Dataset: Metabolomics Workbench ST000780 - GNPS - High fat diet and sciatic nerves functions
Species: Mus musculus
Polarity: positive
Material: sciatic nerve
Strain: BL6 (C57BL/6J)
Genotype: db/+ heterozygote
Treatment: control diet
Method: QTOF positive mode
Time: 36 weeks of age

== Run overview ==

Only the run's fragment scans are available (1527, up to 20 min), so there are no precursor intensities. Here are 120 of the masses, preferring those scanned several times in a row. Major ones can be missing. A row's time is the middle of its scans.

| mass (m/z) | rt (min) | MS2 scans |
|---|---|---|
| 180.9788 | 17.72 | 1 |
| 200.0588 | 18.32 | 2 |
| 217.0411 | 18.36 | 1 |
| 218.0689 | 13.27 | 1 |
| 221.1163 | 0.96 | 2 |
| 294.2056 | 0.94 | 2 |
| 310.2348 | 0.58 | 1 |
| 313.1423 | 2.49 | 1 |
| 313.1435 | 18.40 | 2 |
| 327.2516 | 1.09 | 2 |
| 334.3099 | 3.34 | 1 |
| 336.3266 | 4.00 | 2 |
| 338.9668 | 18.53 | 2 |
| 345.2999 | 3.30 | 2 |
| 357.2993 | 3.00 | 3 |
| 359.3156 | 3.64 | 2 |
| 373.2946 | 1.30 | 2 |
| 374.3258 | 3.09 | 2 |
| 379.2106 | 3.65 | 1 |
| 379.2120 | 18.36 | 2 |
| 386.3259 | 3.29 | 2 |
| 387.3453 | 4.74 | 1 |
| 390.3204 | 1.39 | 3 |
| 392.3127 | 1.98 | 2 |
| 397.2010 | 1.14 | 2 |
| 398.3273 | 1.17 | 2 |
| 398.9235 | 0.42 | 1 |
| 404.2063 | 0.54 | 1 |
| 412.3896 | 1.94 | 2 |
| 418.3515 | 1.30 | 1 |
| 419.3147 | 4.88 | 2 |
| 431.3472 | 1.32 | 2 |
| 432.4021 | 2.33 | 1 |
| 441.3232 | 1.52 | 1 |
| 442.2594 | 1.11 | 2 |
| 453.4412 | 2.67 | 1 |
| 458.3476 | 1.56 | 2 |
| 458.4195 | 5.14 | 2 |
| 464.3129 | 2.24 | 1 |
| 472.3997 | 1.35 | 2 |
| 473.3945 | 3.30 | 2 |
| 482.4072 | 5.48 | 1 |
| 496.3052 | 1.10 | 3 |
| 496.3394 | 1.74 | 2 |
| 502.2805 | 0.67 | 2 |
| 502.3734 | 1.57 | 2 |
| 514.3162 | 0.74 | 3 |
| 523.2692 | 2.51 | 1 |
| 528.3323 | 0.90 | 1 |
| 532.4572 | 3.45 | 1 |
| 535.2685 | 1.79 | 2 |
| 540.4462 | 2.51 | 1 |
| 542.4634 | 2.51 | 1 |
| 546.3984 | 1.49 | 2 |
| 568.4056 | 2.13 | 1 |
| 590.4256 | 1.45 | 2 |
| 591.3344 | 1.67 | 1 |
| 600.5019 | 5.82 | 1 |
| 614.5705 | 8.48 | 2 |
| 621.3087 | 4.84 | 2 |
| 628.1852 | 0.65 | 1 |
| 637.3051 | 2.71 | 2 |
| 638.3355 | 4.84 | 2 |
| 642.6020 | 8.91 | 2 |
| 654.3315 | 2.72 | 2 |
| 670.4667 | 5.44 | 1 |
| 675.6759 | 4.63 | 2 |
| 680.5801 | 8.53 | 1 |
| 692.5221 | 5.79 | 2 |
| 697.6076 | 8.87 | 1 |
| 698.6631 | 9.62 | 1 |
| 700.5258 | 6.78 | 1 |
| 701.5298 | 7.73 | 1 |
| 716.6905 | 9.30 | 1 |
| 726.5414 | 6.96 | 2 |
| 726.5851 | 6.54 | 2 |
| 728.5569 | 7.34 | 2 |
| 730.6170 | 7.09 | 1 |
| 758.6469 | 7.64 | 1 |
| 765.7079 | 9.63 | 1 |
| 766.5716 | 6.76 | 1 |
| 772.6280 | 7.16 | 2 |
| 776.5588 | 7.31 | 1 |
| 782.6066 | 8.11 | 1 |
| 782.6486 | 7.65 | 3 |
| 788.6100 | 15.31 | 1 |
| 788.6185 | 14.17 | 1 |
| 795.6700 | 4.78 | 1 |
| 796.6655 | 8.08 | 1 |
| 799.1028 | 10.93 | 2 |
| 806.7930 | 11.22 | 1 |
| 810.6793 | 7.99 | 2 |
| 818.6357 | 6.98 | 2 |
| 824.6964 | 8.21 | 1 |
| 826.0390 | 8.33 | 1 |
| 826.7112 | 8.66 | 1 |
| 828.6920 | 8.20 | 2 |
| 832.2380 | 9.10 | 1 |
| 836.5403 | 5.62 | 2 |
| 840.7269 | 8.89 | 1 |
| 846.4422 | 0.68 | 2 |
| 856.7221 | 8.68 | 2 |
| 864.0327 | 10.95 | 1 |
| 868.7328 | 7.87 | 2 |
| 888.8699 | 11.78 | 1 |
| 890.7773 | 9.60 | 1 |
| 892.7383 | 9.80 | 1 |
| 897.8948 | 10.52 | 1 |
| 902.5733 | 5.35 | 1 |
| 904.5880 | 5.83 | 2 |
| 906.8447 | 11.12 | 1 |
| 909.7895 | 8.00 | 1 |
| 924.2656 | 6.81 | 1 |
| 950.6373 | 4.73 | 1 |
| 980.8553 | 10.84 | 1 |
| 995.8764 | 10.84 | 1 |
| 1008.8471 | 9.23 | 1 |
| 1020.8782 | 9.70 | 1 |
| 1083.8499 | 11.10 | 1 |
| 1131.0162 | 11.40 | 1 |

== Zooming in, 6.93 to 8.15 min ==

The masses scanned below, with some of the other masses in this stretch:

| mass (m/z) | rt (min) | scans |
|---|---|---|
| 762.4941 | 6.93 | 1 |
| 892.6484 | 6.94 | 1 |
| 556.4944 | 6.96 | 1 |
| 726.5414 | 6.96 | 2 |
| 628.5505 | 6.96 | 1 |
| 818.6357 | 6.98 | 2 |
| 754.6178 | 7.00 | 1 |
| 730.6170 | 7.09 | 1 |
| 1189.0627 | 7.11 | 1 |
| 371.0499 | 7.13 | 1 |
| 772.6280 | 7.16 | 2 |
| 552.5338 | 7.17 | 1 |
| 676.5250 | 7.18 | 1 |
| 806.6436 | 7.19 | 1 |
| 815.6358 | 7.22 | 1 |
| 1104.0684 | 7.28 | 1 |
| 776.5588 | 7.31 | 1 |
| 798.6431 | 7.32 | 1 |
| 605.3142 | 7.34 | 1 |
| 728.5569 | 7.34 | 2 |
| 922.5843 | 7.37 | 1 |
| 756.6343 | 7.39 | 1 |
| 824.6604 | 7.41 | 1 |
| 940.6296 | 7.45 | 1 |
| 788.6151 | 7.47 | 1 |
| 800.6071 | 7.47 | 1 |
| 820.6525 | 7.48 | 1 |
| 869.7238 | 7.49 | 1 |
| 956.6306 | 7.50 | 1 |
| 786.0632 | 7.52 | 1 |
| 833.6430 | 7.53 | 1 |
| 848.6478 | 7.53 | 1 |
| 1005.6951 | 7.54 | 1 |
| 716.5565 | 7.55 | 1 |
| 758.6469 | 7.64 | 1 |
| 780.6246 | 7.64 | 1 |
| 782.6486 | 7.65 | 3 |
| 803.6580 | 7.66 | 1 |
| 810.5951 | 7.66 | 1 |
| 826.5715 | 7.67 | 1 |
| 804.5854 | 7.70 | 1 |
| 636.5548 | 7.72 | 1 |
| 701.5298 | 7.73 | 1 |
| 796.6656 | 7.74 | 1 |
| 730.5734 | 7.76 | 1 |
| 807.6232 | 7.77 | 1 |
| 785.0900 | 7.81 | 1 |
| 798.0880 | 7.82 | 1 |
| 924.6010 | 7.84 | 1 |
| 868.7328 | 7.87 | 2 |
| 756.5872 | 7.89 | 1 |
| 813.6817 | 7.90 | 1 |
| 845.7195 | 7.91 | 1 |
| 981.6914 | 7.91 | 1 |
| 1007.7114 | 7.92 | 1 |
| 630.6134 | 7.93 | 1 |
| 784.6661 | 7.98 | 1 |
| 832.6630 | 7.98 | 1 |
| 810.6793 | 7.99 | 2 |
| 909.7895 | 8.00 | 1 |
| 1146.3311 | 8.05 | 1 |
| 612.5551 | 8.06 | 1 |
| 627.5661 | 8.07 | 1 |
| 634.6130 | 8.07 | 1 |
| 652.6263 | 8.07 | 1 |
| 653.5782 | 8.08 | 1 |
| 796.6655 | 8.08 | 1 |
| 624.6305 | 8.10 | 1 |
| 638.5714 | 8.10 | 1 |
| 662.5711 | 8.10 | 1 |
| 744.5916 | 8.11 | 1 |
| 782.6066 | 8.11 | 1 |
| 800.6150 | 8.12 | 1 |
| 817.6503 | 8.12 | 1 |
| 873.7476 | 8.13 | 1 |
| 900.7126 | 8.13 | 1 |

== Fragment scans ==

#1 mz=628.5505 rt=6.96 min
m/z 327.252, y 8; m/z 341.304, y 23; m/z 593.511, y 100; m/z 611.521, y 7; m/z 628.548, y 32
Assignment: Tentative composition C37H74NO6+.
Fragment ions:
m/z 628.548 C37H74NO6+ (precursor)
m/z 611.521 C37H71O6+ loss of NH3
m/z 593.511 C37H69O5+ loss of H2O + NH3
m/z 341.304 C21H41O3+
m/z 327.252 C19H35O4+

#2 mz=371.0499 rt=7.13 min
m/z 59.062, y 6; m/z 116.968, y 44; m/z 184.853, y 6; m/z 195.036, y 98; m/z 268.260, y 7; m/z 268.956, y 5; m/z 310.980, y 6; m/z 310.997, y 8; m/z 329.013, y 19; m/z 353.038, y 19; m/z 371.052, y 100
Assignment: Reads as metal adduct ion. A better scan would help confirm this. (p = 0.69)

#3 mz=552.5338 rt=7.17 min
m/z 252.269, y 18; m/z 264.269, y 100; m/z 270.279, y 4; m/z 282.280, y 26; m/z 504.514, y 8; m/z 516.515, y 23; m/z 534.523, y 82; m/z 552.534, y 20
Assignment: Fragments are those of a ceramide. Mass fits Cer 18:1;O2/17:0, C35H69NO3, as [M+H]+.
Fragment ions:
m/z 552.534 C35H70NO3+ (precursor)
m/z 534.523 C35H68NO2+ loss of H2O
m/z 516.515 C35H66NO+ loss of 2 H2O
m/z 504.514 C34H66NO+ loss of CH4O2
m/z 282.280 C18H36NO+
m/z 270.279 C17H36NO+
m/z 264.269 C18H34N+
m/z 252.269 C17H34N+

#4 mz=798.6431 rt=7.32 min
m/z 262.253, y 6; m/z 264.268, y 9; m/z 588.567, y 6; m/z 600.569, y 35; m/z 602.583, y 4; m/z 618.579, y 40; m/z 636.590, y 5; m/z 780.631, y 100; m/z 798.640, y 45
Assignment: C46H88NO9+; most likely C46H87NO9 as [M+H]+. No structure assigned. (p = 0.99).
Fragment ions:
m/z 798.640 C46H88NO9+ (precursor)
m/z 780.631 C46H86NO8+ loss of H2O
m/z 636.590 C40H78NO4+
m/z 618.579 C40H76NO3+
m/z 264.268 C18H34N+
m/z 262.253 C18H32N+

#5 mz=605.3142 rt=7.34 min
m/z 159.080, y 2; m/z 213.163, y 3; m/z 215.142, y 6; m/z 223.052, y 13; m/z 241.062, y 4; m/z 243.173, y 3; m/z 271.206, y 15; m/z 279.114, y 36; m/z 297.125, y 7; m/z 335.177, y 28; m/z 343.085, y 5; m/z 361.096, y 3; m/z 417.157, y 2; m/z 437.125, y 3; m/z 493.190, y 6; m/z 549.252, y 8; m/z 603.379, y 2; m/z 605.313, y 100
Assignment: Level 3: C33H50O6P2 | [M+H]+ | Bis (2,4-di-tert-butylphenyl) pentaerythritol diphosphite or isomer | CC(C)(C)c1ccc(OP2OCC3(CO2)COP(Oc2ccc(C(C)(C)C)cc2C(C)(C)C)OC3)c(C(C)(C)C)c1.
Fragment ions:
m/z 605.313 C33H51O6P2+ (precursor)
m/z 271.206 C19H27O+
m/z 243.173 C17H23O+
m/z 215.142 C15H19O+
m/z 213.163 C16H21+
m/z 159.080 C11H11O+

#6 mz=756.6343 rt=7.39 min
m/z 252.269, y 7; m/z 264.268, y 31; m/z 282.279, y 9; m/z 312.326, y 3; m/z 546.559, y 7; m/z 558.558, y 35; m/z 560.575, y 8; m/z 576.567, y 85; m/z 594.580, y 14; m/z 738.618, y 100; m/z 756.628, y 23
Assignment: The fragments point to hexosylceramide: HexCer 18:1;O2/20:0, C44H85NO8, [M+H]+.
Fragment ions:
m/z 756.628 C44H86NO8+ (precursor)
m/z 594.580 C38H76NO3+
m/z 560.575 C38H74NO+
m/z 558.558 C38H72NO+
m/z 546.559 C37H72NO+
m/z 282.279 C18H36NO+
m/z 264.268 C18H34N+
m/z 252.269 C17H34N+

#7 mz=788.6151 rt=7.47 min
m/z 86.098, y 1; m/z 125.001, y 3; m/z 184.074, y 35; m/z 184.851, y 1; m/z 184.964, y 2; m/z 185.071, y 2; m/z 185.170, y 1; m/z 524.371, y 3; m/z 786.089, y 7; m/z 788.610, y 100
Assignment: [M+H]+ of PC 36:1, C44H86NO8P (rule-based lipid annotation).
Fragment ions:
m/z 788.610 C44H87NO8P+ (precursor)
m/z 524.371 C26H55NO7P+
m/z 184.074 C5H15NO4P+
m/z 125.001 C2H6O4P+

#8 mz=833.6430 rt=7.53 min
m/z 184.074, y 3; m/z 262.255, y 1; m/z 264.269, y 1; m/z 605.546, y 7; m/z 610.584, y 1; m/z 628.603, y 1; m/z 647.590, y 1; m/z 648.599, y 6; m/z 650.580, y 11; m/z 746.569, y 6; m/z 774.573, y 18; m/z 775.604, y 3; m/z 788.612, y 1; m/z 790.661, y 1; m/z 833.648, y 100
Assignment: C47H91N2NaO6P+; most likely C47H91N2O6P as [M+Na]+. No structure assigned. (p = 0.86).
Fragment ions:
m/z 833.648 C47H91N2NaO6P+ (precursor)
m/z 775.604 C45H85NaO6P+ loss of C2H6N2
m/z 774.573 C44H82NNaO6P+ loss of C3H9N

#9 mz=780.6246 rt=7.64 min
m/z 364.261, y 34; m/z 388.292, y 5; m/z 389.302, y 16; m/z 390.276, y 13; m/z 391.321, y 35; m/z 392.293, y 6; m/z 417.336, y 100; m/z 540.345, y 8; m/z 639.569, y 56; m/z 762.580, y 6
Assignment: A weak lead: HexCer 38:0;O2, C44H87NO8, [M+Na]+. This ion alone may not settle the call. (p = 0.70).
Fragment ions:
m/z 389.302 C23H42NaO3+

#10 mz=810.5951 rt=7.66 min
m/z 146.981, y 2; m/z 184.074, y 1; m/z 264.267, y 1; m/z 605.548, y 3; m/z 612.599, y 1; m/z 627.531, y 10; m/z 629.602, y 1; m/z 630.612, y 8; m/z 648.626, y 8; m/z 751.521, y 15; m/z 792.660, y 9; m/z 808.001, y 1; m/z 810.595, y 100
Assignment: A weak lead: PC 36:1, C44H86NO8P, [M+Na]+. This ion alone may not settle the call. (p = 0.61).
Fragment ions:
m/z 810.595 C44H86NNaO8P+ (precursor)
m/z 751.521 C41H77NaO8P+ loss of C3H9N
m/z 629.602 C39H82O3P+
m/z 264.267 C16H35NNa+
m/z 146.981 C2H5NaO4P+

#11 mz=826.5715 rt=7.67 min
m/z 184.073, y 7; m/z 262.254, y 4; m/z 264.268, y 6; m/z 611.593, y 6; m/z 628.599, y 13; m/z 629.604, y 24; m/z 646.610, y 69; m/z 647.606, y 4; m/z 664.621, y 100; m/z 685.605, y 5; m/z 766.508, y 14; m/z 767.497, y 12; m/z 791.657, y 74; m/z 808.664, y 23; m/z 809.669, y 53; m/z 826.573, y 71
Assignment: Elutes with scan 10, and the two masses fit one molecule, C44H86NO8P, as [M+Na]+ there and [M+K]+ here. Without that clue: Tentative composition C47H82NNaO7P+. This ion alone may not settle the call.

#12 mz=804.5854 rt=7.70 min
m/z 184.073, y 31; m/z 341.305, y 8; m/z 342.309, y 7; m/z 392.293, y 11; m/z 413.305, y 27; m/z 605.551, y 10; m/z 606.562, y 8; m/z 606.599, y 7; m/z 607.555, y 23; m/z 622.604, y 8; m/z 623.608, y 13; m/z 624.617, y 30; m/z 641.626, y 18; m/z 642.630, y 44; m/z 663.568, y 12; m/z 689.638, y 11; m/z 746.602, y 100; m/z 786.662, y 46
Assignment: Tentative composition C47H83NO7P+. (p = 0.80).
Fragment ions:
m/z 641.626 C44H81O2+
m/z 606.599 C43H76N+
m/z 605.551 C39H73O4+
m/z 341.305 C21H41O3+
m/z 184.073 C5H15NO4P+

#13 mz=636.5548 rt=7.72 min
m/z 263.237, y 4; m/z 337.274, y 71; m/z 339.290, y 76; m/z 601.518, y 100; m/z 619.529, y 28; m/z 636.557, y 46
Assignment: diacylglycerol; DG 18:1_18:2; C39H70O5; [M+NH4]+.
Fragment ions:
m/z 636.557 C39H74NO5+ (precursor)
m/z 619.529 C39H71O5+ loss of NH3
m/z 601.518 C39H69O4+ loss of H2O + NH3
m/z 339.290 C21H39O3+
m/z 337.274 C21H37O3+
m/z 263.237 C18H31O+

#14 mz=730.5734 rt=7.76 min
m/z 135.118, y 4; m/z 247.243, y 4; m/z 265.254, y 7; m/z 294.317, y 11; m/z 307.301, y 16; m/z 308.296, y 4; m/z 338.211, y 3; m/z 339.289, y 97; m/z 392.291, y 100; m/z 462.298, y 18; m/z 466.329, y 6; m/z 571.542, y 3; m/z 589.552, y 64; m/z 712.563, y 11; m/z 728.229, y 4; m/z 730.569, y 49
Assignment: C41H81NO7P+; most likely C41H80NO7P as [M+H]+. No structure assigned. (p = 0.99).
Fragment ions:
m/z 730.569 C41H81NO7P+ (precursor)
m/z 712.563 C41H79NO6P+ loss of H2O
m/z 466.329 C23H49NO6P+
m/z 462.298 C23H45NO6P+
m/z 392.291 C20H43NO4P+
m/z 339.289 C21H39O3+
m/z 308.296 C20H38NO+
m/z 307.301 C21H39O+
m/z 294.317 C20H40N+
m/z 265.254 C18H33O+

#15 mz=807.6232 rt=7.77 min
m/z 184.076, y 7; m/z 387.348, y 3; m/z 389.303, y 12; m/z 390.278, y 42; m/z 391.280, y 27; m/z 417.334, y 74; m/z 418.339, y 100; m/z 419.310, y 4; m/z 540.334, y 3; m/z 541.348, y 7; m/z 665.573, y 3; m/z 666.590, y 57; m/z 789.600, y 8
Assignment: Tentative composition C48H88O7P+. This ion alone may not settle the call. (p = 0.56).
Fragment ions:
m/z 417.334 C27H45O3+
m/z 389.303 C25H41O3+

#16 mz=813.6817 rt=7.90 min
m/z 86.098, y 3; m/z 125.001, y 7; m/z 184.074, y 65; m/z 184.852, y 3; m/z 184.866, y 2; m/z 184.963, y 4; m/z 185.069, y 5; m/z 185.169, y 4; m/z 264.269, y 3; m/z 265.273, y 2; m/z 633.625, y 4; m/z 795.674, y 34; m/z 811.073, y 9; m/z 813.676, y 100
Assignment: sphingomyelin; SM 42:2;O2; C47H93N2O6P; [M+H]+. Only the total of carbons and double bonds is known.
Fragment ions:
m/z 795.674 C47H92N2O5P+ loss of H2O
m/z 185.069 C4H14N2O4P+
m/z 184.074 C5H15NO4P+
m/z 125.001 C2H6O4P+

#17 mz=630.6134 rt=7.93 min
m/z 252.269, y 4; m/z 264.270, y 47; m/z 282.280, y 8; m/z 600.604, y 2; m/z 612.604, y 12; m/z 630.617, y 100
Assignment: Composition C42H80NO2+; not identified further. A better scan would help confirm this. (p = 0.92).
Fragment ions:
m/z 630.617 C42H80NO2+ (precursor)
m/z 282.280 C18H36NO+
m/z 264.270 C18H34N+
m/z 252.269 C17H34N+

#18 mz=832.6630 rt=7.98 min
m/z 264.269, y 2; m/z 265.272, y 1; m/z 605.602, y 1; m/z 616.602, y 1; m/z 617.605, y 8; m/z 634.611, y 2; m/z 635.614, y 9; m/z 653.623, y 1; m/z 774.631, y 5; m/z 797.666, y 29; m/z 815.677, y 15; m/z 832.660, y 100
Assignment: Tentative composition C48H91NNaO8+.

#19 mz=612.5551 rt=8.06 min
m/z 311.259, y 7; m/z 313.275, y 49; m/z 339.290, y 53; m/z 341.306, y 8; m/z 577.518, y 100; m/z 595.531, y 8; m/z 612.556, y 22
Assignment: Fragments are those of a diacylglycerol. Mass fits DG 16:0_18:1, C37H70O5, as [M+NH4]+.
Fragment ions:
m/z 612.556 C37H74NO5+ (precursor)
m/z 595.531 C37H71O5+ loss of NH3
m/z 577.518 C37H69O4+ loss of H2O + NH3
m/z 341.306 C21H41O3+
m/z 339.290 C21H39O3+
m/z 313.275 C19H37O3+
m/z 311.259 C19H35O3+

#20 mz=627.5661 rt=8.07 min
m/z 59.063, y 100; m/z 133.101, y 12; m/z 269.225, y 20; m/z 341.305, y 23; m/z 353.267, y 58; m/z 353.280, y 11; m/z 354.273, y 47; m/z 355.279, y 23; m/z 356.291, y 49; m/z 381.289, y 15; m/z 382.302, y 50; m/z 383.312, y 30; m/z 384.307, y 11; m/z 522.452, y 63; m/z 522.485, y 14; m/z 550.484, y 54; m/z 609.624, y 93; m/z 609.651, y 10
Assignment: Tentative composition C40H76NaO3+. This ion alone may not settle the call.

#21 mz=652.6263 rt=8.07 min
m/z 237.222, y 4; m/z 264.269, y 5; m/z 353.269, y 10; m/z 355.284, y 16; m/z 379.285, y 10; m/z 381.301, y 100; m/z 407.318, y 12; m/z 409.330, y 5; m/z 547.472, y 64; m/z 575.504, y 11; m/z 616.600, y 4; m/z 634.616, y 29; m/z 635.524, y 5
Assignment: Tentative composition C41H82NO4+.

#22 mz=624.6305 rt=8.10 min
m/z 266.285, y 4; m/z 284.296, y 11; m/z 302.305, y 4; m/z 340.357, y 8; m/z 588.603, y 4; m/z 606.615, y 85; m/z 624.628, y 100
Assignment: Lipid Cer 40:0;O2 (C40H81NO3, [M+H]+), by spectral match.
Fragment ions:
m/z 606.615 C40H80NO2+ loss of H2O
m/z 340.357 C22H46NO+
m/z 302.305 C18H40NO2+
m/z 284.296 C18H38NO+
m/z 266.285 C18H36N+

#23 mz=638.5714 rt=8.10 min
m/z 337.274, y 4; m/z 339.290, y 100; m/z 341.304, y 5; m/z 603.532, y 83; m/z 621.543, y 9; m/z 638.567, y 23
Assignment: Level 3: DG 18:1_18:1 | C39H72O5 | [M+NH4]+.
Fragment ions:
m/z 638.567 C39H76NO5+ (precursor)
m/z 621.543 C39H73O5+ loss of NH3
m/z 603.532 C39H71O4+ loss of H2O + NH3
m/z 341.304 C21H41O3+
m/z 339.290 C21H39O3+
m/z 337.274 C21H37O3+

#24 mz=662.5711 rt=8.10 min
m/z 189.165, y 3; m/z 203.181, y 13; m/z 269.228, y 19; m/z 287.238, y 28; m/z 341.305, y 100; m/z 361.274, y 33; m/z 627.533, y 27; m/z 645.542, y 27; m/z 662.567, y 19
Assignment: Fragments are those of a diacylglycerol. Mass fits DG 18:0_20:4, C41H72O5, as [M+NH4]+. Chain lengths come from the fragments; sn-positions and double-bond positions are open.
Fragment ions:
m/z 662.567 C41H76NO5+ (precursor)
m/z 645.542 C41H73O5+ loss of NH3
m/z 627.533 C41H71O4+ loss of H2O + NH3
m/z 361.274 C23H37O3+
m/z 341.305 C21H41O3+
m/z 287.238 C20H31O+
m/z 269.228 C20H29+
m/z 203.181 C15H23+

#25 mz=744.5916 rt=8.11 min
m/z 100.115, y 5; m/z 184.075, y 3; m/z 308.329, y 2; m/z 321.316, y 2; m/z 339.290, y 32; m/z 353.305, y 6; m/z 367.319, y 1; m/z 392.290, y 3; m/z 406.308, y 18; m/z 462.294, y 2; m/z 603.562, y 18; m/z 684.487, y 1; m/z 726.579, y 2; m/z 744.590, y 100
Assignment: C42H83NO7P+; most likely C42H82NO7P as [M+H]+. No structure assigned. (p = 0.99).
Fragment ions:
m/z 744.590 C42H83NO7P+ (precursor)
m/z 726.579 C42H81NO6P+ loss of H2O
m/z 406.308 C21H45NO4P+
m/z 353.305 C22H41O3+
m/z 339.290 C21H39O3+
m/z 321.316 C22H41O+

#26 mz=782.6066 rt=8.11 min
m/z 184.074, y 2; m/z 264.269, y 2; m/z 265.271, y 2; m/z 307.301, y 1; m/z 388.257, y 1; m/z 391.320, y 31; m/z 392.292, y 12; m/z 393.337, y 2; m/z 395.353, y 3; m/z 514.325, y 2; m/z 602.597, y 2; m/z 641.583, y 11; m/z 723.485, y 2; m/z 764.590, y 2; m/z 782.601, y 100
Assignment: Composition C45H85NO7P+; not identified further. (p = 0.99). Likely class: Glycerophospholipids.
Fragment ions:
m/z 782.601 C45H85NO7P+ (precursor)
m/z 395.353 C25H47O3+
m/z 393.337 C25H45O3+
m/z 392.292 C20H43NO4P+
m/z 391.320 C25H43O3+
m/z 264.269 C18H34N+
m/z 184.074 C5H15NO4P+

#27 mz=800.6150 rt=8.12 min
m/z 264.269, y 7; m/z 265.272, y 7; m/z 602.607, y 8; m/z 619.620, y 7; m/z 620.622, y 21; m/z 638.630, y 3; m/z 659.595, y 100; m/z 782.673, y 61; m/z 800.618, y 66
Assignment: Fragments are those of a phosphatidylethanolamine. Mass fits PE 40:2, C45H86NO8P, as [M+H]+.
Fragment ions:
m/z 800.618 C45H87NO8P+ (precursor)
m/z 659.595 C43H79O4+
m/z 264.269 C18H34N+

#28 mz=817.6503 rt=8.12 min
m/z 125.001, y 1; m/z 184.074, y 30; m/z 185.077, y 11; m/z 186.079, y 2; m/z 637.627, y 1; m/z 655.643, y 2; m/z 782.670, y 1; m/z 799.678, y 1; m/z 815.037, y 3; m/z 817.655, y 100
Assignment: Probably PC 38:1, C46H90NO8P, as [M+H]+. The selected precursor is its M+1 isotope peak. (p = 0.81)

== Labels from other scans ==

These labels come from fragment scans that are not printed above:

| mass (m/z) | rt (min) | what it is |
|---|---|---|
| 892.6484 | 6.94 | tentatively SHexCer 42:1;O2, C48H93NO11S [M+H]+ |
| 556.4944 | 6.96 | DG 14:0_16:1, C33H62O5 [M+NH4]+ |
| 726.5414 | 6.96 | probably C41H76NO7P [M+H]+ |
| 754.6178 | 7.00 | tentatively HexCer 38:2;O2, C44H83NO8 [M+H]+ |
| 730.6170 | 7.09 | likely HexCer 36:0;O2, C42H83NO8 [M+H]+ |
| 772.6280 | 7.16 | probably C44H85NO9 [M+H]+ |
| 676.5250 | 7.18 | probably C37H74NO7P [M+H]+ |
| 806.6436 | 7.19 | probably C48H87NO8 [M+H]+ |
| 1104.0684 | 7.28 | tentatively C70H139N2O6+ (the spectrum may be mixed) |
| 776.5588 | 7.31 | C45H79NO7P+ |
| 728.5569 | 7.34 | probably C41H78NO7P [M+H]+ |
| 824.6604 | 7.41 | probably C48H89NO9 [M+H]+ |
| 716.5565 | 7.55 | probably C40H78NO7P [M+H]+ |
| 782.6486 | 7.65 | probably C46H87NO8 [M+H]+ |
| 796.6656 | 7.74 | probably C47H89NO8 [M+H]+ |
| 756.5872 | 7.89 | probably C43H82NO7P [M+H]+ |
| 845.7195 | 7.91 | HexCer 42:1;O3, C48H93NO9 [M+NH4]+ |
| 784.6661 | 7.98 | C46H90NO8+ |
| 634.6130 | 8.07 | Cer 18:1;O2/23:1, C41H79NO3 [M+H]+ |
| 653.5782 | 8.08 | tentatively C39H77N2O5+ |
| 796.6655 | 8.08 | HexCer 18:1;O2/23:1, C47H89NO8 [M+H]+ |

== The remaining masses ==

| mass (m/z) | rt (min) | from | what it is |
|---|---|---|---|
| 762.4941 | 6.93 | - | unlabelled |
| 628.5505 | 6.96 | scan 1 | tentatively C37H74NO6+ |
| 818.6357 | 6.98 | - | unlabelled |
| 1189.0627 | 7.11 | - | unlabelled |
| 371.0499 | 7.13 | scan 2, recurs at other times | probably a metal adduct ion (perhaps background, or a peak's tail) |
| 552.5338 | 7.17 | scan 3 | Cer 18:1;O2/17:0, C35H69NO3 [M+H]+ |
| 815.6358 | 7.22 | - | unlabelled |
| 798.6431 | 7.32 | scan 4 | probably C46H87NO9 [M+H]+ |
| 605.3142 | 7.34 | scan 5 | tentatively Bis (2,4-di-tert-butylphenyl) pentaerythritol diphosphite or an isomer, C33H50O6P2 [M+H]+, usually a lab contaminant |
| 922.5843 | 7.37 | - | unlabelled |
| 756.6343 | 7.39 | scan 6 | HexCer 18:1;O2/20:0, C44H85NO8 [M+H]+ |
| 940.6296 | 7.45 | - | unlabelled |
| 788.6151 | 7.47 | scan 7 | PC 36:1, C44H86NO8P [M+H]+ |
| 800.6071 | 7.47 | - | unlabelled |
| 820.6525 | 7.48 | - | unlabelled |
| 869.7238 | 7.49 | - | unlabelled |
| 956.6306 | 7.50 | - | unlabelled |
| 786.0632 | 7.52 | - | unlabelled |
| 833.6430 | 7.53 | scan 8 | probably C47H91N2O6P [M+Na]+ |
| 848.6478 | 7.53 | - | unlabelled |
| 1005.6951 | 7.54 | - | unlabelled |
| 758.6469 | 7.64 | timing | probably [M+H]+ of the molecule that gives 780.6246 (tentatively HexCer 38:0;O2) |
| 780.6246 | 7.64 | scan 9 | tentatively HexCer 38:0;O2, C44H87NO8 [M+Na]+ |
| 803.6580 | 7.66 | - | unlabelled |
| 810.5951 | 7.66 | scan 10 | tentatively PC 36:1, C44H86NO8P [M+Na]+ |
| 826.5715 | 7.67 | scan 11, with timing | tentatively C47H82NNaO7P+, though it may just be [M+K]+ of the molecule that gives 810.5951 (tentatively PC 36:1) |
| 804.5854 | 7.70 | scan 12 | tentatively C47H83NO7P+ |
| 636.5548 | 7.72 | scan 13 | DG 18:1_18:2, C39H70O5 [M+NH4]+ |
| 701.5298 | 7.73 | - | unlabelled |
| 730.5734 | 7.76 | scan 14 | probably C41H80NO7P [M+H]+ |
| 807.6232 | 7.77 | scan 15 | tentatively C48H88O7P+ |
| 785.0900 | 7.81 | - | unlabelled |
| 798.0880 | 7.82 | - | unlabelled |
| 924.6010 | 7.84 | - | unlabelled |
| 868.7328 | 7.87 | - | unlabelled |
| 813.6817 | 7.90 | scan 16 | SM 42:2;O2, C47H93N2O6P [M+H]+ |
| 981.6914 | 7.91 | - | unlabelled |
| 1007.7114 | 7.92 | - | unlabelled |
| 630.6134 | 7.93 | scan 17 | probably C42H80NO2+ |
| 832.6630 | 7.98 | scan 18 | tentatively C48H91NNaO8+ |
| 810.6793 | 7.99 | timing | probably [M+H-H2O]+ of the molecule that gives 845.7195 (HexCer 42:1;O3) |
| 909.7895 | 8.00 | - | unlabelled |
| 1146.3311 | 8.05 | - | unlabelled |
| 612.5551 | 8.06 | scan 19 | DG 16:0_18:1, C37H70O5 [M+NH4]+ |
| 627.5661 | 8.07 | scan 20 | tentatively C40H76NaO3+ |
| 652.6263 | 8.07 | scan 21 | tentatively C41H82NO4+ |
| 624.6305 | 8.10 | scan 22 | putatively Cer 40:0;O2, C40H81NO3 [M+H]+ |
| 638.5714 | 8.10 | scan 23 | DG 18:1_18:1, C39H72O5 [M+NH4]+ |
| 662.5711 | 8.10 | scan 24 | DG 18:0_20:4, C41H72O5 [M+NH4]+ |
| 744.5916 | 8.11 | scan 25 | probably C42H82NO7P [M+H]+ |
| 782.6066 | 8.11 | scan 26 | C45H85NO7P+ |
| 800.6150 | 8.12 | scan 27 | PE 40:2, C45H86NO8P [M+H]+ |
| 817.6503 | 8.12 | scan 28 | perhaps an isotope peak of C46H91NO8P+ |
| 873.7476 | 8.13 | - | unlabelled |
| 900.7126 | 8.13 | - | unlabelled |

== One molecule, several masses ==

- At 7.64 min, 2 masses probably come from one molecule, tentatively HexCer 38:0;O2 (C44H87NO8): 780.6246 [M+Na]+ and 758.6469 [M+H]+.
- At 7.91 min, 2 masses probably come from one molecule, HexCer 42:1;O3 (C48H93NO9): 845.7195 [M+NH4]+ and 810.6793 [M+H-H2O]+.